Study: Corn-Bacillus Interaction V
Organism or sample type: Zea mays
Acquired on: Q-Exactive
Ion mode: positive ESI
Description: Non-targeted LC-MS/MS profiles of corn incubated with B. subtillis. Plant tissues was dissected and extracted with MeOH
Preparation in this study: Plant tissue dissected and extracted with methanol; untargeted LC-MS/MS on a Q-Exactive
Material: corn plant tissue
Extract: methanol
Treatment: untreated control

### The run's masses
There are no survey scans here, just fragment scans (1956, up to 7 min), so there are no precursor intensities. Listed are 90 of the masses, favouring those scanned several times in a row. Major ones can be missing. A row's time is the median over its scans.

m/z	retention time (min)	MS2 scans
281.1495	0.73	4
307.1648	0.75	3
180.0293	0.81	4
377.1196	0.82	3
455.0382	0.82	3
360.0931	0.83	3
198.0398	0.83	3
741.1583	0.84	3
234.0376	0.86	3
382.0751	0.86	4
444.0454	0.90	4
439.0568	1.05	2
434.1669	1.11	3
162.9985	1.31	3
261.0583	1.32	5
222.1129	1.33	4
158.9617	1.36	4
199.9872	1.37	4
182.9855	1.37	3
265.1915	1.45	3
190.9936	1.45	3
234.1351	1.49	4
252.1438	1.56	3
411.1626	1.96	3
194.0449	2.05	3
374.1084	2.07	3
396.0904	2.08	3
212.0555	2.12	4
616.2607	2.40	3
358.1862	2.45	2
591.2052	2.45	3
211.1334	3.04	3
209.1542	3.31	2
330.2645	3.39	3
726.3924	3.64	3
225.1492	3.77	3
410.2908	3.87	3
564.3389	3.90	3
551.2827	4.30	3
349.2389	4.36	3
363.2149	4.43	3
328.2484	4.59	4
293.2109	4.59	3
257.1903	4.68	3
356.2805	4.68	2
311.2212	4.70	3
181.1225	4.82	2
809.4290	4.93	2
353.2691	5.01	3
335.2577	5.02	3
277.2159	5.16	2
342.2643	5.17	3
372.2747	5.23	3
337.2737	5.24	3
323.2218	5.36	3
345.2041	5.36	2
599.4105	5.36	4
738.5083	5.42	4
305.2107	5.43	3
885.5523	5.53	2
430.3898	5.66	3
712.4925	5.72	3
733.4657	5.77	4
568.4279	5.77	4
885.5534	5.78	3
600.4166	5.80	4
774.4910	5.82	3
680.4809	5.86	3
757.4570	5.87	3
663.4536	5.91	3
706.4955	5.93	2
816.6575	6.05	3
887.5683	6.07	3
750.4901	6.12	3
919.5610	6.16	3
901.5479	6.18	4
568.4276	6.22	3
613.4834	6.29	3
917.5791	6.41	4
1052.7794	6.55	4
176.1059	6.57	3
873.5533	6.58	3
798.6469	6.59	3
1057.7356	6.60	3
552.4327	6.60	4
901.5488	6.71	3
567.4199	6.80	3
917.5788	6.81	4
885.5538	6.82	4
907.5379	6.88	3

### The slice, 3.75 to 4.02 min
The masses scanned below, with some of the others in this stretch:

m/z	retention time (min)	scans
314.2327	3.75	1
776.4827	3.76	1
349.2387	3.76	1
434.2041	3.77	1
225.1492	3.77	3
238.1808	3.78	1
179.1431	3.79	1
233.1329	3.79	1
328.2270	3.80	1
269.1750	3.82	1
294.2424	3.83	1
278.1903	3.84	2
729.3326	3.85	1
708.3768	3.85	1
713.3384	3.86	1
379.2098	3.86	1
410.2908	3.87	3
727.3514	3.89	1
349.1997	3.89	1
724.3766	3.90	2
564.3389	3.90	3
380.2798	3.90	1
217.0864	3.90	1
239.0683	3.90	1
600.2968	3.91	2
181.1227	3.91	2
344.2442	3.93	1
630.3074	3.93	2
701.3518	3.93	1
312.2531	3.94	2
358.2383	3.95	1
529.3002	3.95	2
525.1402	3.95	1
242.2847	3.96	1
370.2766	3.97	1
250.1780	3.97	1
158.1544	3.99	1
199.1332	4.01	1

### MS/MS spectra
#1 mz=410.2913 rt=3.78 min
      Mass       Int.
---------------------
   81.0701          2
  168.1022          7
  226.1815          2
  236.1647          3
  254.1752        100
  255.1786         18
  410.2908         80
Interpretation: Tentative composition C23H40NO5+. A better scan would help confirm this.
Peaks: 168.1022 C9H14NO2+ | 254.1752 C14H24NO3+ | 410.2908 C23H40NO5+ precursor

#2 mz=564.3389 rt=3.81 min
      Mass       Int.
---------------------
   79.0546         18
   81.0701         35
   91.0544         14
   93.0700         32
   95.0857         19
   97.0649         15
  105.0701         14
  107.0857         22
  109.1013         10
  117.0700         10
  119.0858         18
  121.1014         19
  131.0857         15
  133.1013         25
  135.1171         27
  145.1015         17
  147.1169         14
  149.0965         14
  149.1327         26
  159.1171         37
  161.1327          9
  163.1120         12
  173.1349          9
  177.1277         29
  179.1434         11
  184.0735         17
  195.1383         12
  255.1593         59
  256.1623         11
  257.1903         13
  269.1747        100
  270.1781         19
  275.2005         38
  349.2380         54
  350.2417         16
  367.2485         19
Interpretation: C27H50NO11+; most likely C27H46O11 as [M+NH4]+. No structure assigned. A better scan would help confirm this.
Peaks: 79.0546 C6H7+ | 81.0701 C6H9+ | 91.0544 C7H7+ | 93.0700 C7H9+ | 95.0857 C7H11+ | 97.0649 C6H9O+ | 105.0701 C8H9+ | 107.0857 C8H11+ | 109.1013 C8H13+ | 117.0700 C9H9+ | 119.0858 C9H11+ | 131.0857 C10H11+ | 135.1171 C10H15+ | 145.1015 C11H13+ | 147.1169 C11H15+ | 149.0965 C10H13O+ | 149.1327 C11H17+ | 159.1171 C12H15+ | 161.1327 C12H17+ | 163.1120 C11H15O+ | 177.1277 C12H17O+ | 179.1434 C12H19O+ | 195.1383 C12H19O2+ | 255.1593 C14H23O4+ | 257.1903 C18H25O+ | 269.1747 C15H25O4+ | 275.2005 C18H27O2+ | 367.2485 C21H35O5+

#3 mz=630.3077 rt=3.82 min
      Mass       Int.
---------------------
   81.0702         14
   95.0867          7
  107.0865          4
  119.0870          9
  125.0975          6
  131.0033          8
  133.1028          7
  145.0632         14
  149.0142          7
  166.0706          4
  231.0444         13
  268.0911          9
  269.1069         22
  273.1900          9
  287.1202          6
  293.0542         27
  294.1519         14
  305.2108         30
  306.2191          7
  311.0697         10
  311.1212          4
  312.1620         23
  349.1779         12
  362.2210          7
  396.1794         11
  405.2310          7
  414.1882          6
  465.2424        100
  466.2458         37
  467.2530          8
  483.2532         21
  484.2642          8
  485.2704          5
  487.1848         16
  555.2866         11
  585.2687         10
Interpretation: C38H40N5O4+; most likely C19H18N2O2 as [2M+NH4]+. No structure assigned. This ion alone may not settle the call.
Peaks: 81.0702 C6H9+ | 107.0865 C8H11+ | 145.0632 C8H7N3+• | 269.1069 C19H13N2+ | 305.2108 C19H29O3+ | 311.0697 C21H11O3+ | 312.1620 C22H20N2+• | 349.1779 C21H23N3O2+• | 396.1794 C21H24N4O4+• | 465.2424 C32H33O3+ | 484.2642 C35H34NO+

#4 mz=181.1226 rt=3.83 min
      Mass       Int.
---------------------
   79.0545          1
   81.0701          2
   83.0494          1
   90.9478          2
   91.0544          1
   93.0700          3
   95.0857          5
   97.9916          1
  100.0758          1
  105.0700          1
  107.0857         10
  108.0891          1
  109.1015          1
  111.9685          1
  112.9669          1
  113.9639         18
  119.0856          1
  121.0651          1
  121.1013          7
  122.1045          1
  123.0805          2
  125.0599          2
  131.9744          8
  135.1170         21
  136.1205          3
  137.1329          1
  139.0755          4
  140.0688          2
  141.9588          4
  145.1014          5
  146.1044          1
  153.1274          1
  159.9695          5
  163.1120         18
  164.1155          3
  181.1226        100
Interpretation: Likely Dihydroactinidiolide, CC1(C)CCCC2(C)OC(=O)C=C12 (C11H16O2, [M+H]+). Class: Benzofurans.
Chance of each structure for C11H16O2 [M+H]+: Dihydroactinidiolide, CC1(C)CCCC2(C)OC(=O)C=C12, p=80% | something else, p=20%
Peaks: 79.0545 C6H7+ | 81.0701 C6H9+ | 93.0700 C7H9+ | 95.0857 C7H11+ | 107.0857 C8H11+ | 109.1015 C8H13+ | 119.0856 C9H11+ | 121.0651 C8H9O+ | 123.0805 C8H11O+ | 125.0599 C7H9O2+ | 135.1170 C10H15+ | 139.0755 C8H11O2+ | 145.1014 C11H13+ | 153.1274 C10H17O+ | 163.1120 C11H15O+ | 181.1226 C11H17O2+ precursor

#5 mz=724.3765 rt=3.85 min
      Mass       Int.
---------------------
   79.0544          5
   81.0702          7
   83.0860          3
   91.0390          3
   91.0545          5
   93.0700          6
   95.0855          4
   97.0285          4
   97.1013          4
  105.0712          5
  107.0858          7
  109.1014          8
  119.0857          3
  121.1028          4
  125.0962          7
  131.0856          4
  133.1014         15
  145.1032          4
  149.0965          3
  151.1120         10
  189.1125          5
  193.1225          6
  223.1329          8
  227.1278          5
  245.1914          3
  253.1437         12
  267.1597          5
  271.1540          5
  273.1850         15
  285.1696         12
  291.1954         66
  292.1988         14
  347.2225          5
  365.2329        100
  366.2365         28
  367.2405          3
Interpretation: C33H58NO16+; most likely C33H54O16 as [M+NH4]+. No structure assigned. This ion alone may not settle the call.
Peaks: 79.0544 C6H7+ | 81.0702 C6H9+ | 91.0545 C7H7+ | 93.0700 C7H9+ | 97.0285 C5H5O2+ | 107.0858 C8H11+ | 109.1014 C8H13+ | 125.0962 C8H13O+ | 151.1120 C10H15O+ | 189.1125 C9H17O4+ | 193.1225 C12H17O2+ | 223.1329 C13H19O3+ | 227.1278 C12H19O4+ | 253.1437 C14H21O4+ | 267.1597 C15H23O4+ | 271.1540 C14H23O5+ | 273.1850 C18H25O2+ | 285.1696 C15H25O5+ | 291.1954 C18H27O3+ | 347.2225 C21H31O4+ | 365.2329 C21H33O5+

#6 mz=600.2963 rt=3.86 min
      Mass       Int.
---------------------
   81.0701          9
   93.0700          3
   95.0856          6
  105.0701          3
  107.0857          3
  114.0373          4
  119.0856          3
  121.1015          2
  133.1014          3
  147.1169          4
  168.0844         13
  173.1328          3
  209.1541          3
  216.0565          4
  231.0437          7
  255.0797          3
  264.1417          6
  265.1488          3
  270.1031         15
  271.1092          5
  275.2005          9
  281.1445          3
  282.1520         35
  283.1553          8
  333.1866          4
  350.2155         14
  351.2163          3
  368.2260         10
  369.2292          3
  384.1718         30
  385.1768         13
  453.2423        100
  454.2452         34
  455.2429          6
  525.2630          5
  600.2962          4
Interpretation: Tentative composition C28H46N3O9S+. A better scan would help confirm this.
Peaks: 81.0701 C6H9+ | 95.0856 C7H11+ | 114.0373 C5H8NS+ | 168.0844 C9H14NS+ | 264.1417 C15H22NOS+ | 270.1031 C18H12N3+ | 275.2005 C18H27O2+ | 282.1520 C15H24NO2S+ | 350.2155 C20H32NO2S+ | 368.2260 C20H34NO3S+ | 384.1718 C18H28N2O5S+• | 453.2423 C23H37N2O5S+ | 525.2630 C26H41N2O7S+ | 600.2962 C28H46N3O9S+ precursor

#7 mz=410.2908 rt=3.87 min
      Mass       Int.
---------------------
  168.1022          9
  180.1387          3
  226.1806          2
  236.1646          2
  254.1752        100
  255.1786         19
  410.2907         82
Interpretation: Tentative composition C23H40NO5+. A better scan would help confirm this.
Peaks: 168.1022 C9H14NO2+ | 254.1752 C14H24NO3+ | 410.2907 C23H40NO5+ precursor

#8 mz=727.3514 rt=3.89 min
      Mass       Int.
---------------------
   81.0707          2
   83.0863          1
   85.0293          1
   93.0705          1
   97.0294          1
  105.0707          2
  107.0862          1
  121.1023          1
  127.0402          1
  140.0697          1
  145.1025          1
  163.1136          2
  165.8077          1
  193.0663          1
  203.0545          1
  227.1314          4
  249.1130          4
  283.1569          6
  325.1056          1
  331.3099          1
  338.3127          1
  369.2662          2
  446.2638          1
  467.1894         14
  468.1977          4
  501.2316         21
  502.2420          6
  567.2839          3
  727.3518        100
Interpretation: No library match. Formula: undetermined. Small ions: 105.0707 C8H9+, 97.0294 C5H5O2+, 93.0705 C7H9+, 85.0293 C4H5O2+, 83.0863 C6H11+, 81.0707 C6H9+.

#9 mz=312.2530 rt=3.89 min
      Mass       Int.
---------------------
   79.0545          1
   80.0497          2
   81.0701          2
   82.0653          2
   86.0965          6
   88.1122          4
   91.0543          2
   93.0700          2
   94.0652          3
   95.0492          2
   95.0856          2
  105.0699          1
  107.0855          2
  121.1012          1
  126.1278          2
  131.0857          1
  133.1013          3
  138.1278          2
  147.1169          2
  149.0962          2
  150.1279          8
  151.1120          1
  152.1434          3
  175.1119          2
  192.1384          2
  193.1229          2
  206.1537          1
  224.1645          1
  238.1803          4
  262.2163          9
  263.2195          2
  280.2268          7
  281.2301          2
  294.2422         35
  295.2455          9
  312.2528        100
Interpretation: Ion formula C18H34NO3+; adduct and structure open. A better scan would help confirm this.
Peaks: 79.0545 C6H7+ | 80.0497 C5H6N+ | 81.0701 C6H9+ | 82.0653 C5H8N+ | 86.0965 C5H12N+ | 88.1122 C5H14N+ | 91.0543 C7H7+ | 93.0700 C7H9+ | 94.0652 C6H8N+ | 95.0492 C6H7O+ | 95.0856 C7H11+ | 107.0855 C8H11+ | 126.1278 C8H16N+ | 131.0857 C10H11+ | 138.1278 C9H16N+ | 147.1169 C11H15+ | 149.0962 C10H13O+ | 150.1279 C10H16N+ | 152.1434 C10H18N+ | 224.1645 C13H22NO2+ | 238.1803 C14H24NO2+ | 262.2163 C17H28NO+ | 280.2268 C17H30NO2+ | 294.2422 C18H32NO2+ | 312.2528 C18H34NO3+ precursor

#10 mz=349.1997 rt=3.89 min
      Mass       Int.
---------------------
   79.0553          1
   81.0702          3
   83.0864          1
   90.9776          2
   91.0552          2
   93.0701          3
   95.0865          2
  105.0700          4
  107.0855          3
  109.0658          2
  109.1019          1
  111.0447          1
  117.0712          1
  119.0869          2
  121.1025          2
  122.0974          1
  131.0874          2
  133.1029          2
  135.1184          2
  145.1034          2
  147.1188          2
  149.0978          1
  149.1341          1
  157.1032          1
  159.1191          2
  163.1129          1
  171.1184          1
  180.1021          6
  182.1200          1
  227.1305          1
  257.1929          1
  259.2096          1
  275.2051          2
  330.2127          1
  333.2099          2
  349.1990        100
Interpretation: Tentative composition C20H29O5+. A better scan would help confirm this.

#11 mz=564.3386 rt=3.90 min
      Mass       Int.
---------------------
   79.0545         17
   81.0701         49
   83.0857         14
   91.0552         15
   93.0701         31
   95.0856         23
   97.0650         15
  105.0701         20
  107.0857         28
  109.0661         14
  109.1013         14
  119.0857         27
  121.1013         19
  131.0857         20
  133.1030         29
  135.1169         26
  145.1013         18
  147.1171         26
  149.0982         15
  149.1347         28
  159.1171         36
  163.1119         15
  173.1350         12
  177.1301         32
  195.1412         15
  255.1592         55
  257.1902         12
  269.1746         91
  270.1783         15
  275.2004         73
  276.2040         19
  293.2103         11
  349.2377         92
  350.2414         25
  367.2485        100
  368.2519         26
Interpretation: C27H50NO11+; most likely C27H46O11 as [M+NH4]+. No structure assigned. A better scan would help confirm this.
Peaks: 79.0545 C6H7+ | 81.0701 C6H9+ | 83.0857 C6H11+ | 91.0552 C7H7+ | 93.0701 C7H9+ | 95.0856 C7H11+ | 97.0650 C6H9O+ | 105.0701 C8H9+ | 107.0857 C8H11+ | 109.1013 C8H13+ | 119.0857 C9H11+ | 131.0857 C10H11+ | 135.1169 C10H15+ | 145.1013 C11H13+ | 147.1171 C11H15+ | 159.1171 C12H15+ | 163.1119 C11H15O+ | 255.1592 C14H23O4+ | 257.1902 C18H25O+ | 269.1746 C15H25O4+ | 275.2004 C18H27O2+ | 293.2103 C18H29O3+ | 367.2485 C21H35O5+

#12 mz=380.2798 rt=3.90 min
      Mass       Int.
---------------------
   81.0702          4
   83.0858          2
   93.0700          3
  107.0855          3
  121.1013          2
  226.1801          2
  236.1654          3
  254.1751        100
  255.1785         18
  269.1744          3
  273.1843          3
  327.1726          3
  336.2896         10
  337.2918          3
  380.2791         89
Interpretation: Tentative composition C22H38NO4+.
Peaks: 81.0702 C6H9+ | 254.1751 C14H24NO3+ | 336.2896 C21H38NO2+ | 380.2791 C22H38NO4+ precursor

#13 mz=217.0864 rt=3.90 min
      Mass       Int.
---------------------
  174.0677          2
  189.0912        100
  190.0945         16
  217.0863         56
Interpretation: Tentative composition C13H13O3+.
Peaks: 189.0912 C12H13O2+ | 217.0863 C13H13O3+ precursor

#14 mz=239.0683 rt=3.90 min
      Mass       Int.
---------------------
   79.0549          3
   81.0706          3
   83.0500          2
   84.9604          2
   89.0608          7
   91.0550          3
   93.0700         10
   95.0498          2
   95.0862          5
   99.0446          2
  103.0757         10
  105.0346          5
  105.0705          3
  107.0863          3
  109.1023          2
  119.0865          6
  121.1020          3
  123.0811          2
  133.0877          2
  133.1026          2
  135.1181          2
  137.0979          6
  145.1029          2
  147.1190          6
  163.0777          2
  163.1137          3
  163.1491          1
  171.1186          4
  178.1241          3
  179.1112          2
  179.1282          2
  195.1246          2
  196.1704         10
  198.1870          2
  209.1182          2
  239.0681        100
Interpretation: Ion formula C13H12NaO3+; adduct and structure open. This ion alone may not settle the call.

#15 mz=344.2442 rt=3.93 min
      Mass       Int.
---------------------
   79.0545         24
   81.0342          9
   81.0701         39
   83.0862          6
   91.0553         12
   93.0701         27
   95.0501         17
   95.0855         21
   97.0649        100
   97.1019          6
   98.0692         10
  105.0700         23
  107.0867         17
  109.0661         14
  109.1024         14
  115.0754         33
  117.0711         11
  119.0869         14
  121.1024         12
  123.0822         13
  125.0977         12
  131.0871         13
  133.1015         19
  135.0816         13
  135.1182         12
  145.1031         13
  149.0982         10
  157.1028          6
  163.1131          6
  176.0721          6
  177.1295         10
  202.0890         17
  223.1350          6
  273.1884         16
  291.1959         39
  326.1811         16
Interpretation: C18H34NO5+; most likely C18H30O5 as [M+NH4]+. No structure assigned.
Peaks: 79.0545 C6H7+ | 81.0342 C5H5O+ | 81.0701 C6H9+ | 83.0862 C6H11+ | 91.0553 C7H7+ | 93.0701 C7H9+ | 95.0501 C6H7O+ | 95.0855 C7H11+ | 97.0649 C6H9O+ | 97.1019 C7H13+ | 105.0700 C8H9+ | 115.0754 C6H11O2+ | 291.1959 C18H27O3+

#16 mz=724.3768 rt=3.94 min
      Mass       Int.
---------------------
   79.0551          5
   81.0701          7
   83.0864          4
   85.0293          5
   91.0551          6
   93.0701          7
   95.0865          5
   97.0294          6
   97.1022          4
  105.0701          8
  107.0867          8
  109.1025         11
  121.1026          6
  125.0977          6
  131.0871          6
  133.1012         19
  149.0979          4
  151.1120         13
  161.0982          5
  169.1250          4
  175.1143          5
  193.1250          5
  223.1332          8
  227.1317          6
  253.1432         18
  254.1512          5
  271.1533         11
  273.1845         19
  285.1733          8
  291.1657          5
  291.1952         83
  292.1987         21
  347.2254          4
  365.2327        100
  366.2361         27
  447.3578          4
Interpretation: Tentative composition C33H58NO16+. This ion alone may not settle the call.
Peaks: 79.0551 C6H7+ | 81.0701 C6H9+ | 83.0864 C6H11+ | 85.0293 C4H5O2+ | 91.0551 C7H7+ | 93.0701 C7H9+ | 95.0865 C7H11+ | 97.0294 C5H5O2+ | 97.1022 C7H13+ | 105.0701 C8H9+ | 151.1120 C10H15O+ | 223.1332 C13H19O3+ | 253.1432 C14H21O4+ | 271.1533 C14H23O5+ | 273.1845 C18H25O2+ | 291.1952 C18H27O3+ | 365.2327 C21H33O5+

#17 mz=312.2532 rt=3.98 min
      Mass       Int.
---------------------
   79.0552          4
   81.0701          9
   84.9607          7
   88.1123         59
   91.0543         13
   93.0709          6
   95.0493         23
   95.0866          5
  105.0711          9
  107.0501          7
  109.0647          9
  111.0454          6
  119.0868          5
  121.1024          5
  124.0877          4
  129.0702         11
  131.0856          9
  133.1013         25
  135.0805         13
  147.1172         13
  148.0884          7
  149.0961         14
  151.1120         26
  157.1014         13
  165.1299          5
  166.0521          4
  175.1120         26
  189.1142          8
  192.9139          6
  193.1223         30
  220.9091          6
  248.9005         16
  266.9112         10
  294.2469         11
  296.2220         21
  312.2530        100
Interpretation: Tentative composition C18H34NO3+.
Peaks: 79.0552 C6H7+ | 81.0701 C6H9+ | 91.0543 C7H7+ | 93.0709 C7H9+ | 95.0493 C6H7O+ | 95.0866 C7H11+ | 107.0501 C7H7O+ | 109.0647 C7H9O+ | 129.0702 C10H9+ | 131.0856 C10H11+ | 135.0805 C9H11O+ | 147.1172 C11H15+ | 148.0884 C10H12O+• | 149.0961 C10H13O+ | 151.1120 C10H15O+ | 157.1014 C12H13+ | 296.2220 C17H30NO3+ | 312.2530 C18H34NO3+ precursor

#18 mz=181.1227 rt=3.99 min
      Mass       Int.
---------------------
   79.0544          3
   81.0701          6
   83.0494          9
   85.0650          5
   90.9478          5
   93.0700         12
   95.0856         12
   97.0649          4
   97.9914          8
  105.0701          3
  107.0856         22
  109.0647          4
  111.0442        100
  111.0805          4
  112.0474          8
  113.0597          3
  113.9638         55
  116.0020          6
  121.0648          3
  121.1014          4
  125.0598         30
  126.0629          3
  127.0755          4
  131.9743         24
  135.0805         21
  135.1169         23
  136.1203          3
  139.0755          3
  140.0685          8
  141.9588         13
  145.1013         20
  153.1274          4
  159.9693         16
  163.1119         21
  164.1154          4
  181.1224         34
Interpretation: C11H17O2+; most likely C11H16O2 as [M+H]+. No structure assigned.
Peaks: 81.0701 C6H9+ | 83.0494 C5H7O+ | 85.0650 C5H9O+ | 93.0700 C7H9+ | 95.0856 C7H11+ | 107.0856 C8H11+ | 109.0647 C7H9O+ | 111.0442 C6H7O2+ | 125.0598 C7H9O2+ | 135.0805 C9H11O+ | 135.1169 C10H15+ | 145.1013 C11H13+ | 163.1119 C11H15O+ | 181.1224 C11H17O2+ precursor

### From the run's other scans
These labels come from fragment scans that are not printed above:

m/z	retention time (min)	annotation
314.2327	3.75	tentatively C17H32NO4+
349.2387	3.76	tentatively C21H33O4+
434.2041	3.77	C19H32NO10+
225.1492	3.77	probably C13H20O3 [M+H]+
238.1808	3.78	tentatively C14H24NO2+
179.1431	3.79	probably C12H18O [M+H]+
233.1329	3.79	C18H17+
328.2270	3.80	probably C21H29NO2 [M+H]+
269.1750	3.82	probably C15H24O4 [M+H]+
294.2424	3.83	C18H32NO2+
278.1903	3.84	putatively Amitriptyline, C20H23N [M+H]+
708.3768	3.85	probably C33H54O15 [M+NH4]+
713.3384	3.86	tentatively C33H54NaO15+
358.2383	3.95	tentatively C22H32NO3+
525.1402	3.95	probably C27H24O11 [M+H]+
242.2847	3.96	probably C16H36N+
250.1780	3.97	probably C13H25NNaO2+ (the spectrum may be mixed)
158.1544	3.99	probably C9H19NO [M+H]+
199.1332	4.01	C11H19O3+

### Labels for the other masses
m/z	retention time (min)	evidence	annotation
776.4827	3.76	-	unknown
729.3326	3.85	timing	probably [M+Na]+ of the molecule that gives 724.3766 (C33H54O16)
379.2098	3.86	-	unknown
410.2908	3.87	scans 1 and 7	tentatively C23H40NO5+
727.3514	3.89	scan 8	unknown
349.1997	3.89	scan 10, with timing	tentatively C20H29O5+, though it may just be [M+Na]+ of the molecule that gives 344.2442 (C18H30O5)
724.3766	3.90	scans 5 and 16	probably C33H54O16 [M+NH4]+
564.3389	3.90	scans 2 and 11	probably C27H46O11 [M+NH4]+
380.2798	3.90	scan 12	tentatively C22H38NO4+
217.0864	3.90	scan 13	tentatively C13H13O3+
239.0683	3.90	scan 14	probably C13H12NaO3+
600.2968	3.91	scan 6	tentatively C28H46N3O9S+
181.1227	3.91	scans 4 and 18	likely Dihydroactinidiolide, C11H16O2 [M+H]+
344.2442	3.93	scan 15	probably C18H30O5 [M+NH4]+
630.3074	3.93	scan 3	probably C19H18N2O2 [2M+NH4]+
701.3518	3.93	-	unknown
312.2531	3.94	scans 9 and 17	probably C18H34NO3+
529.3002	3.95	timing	probably [M+H-H2O]+ of the molecule that gives 564.3389 (C27H46O11)
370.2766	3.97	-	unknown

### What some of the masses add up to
- At 3.90 min, 2 masses probably come from one molecule, C33H54O16: 724.3766 [M+NH4]+ and 729.3326 [M+Na]+.
- At 3.90 min, 2 masses probably come from one molecule, C27H46O11: 564.3389 [M+NH4]+ and 529.3002 [M+H-H2O]+.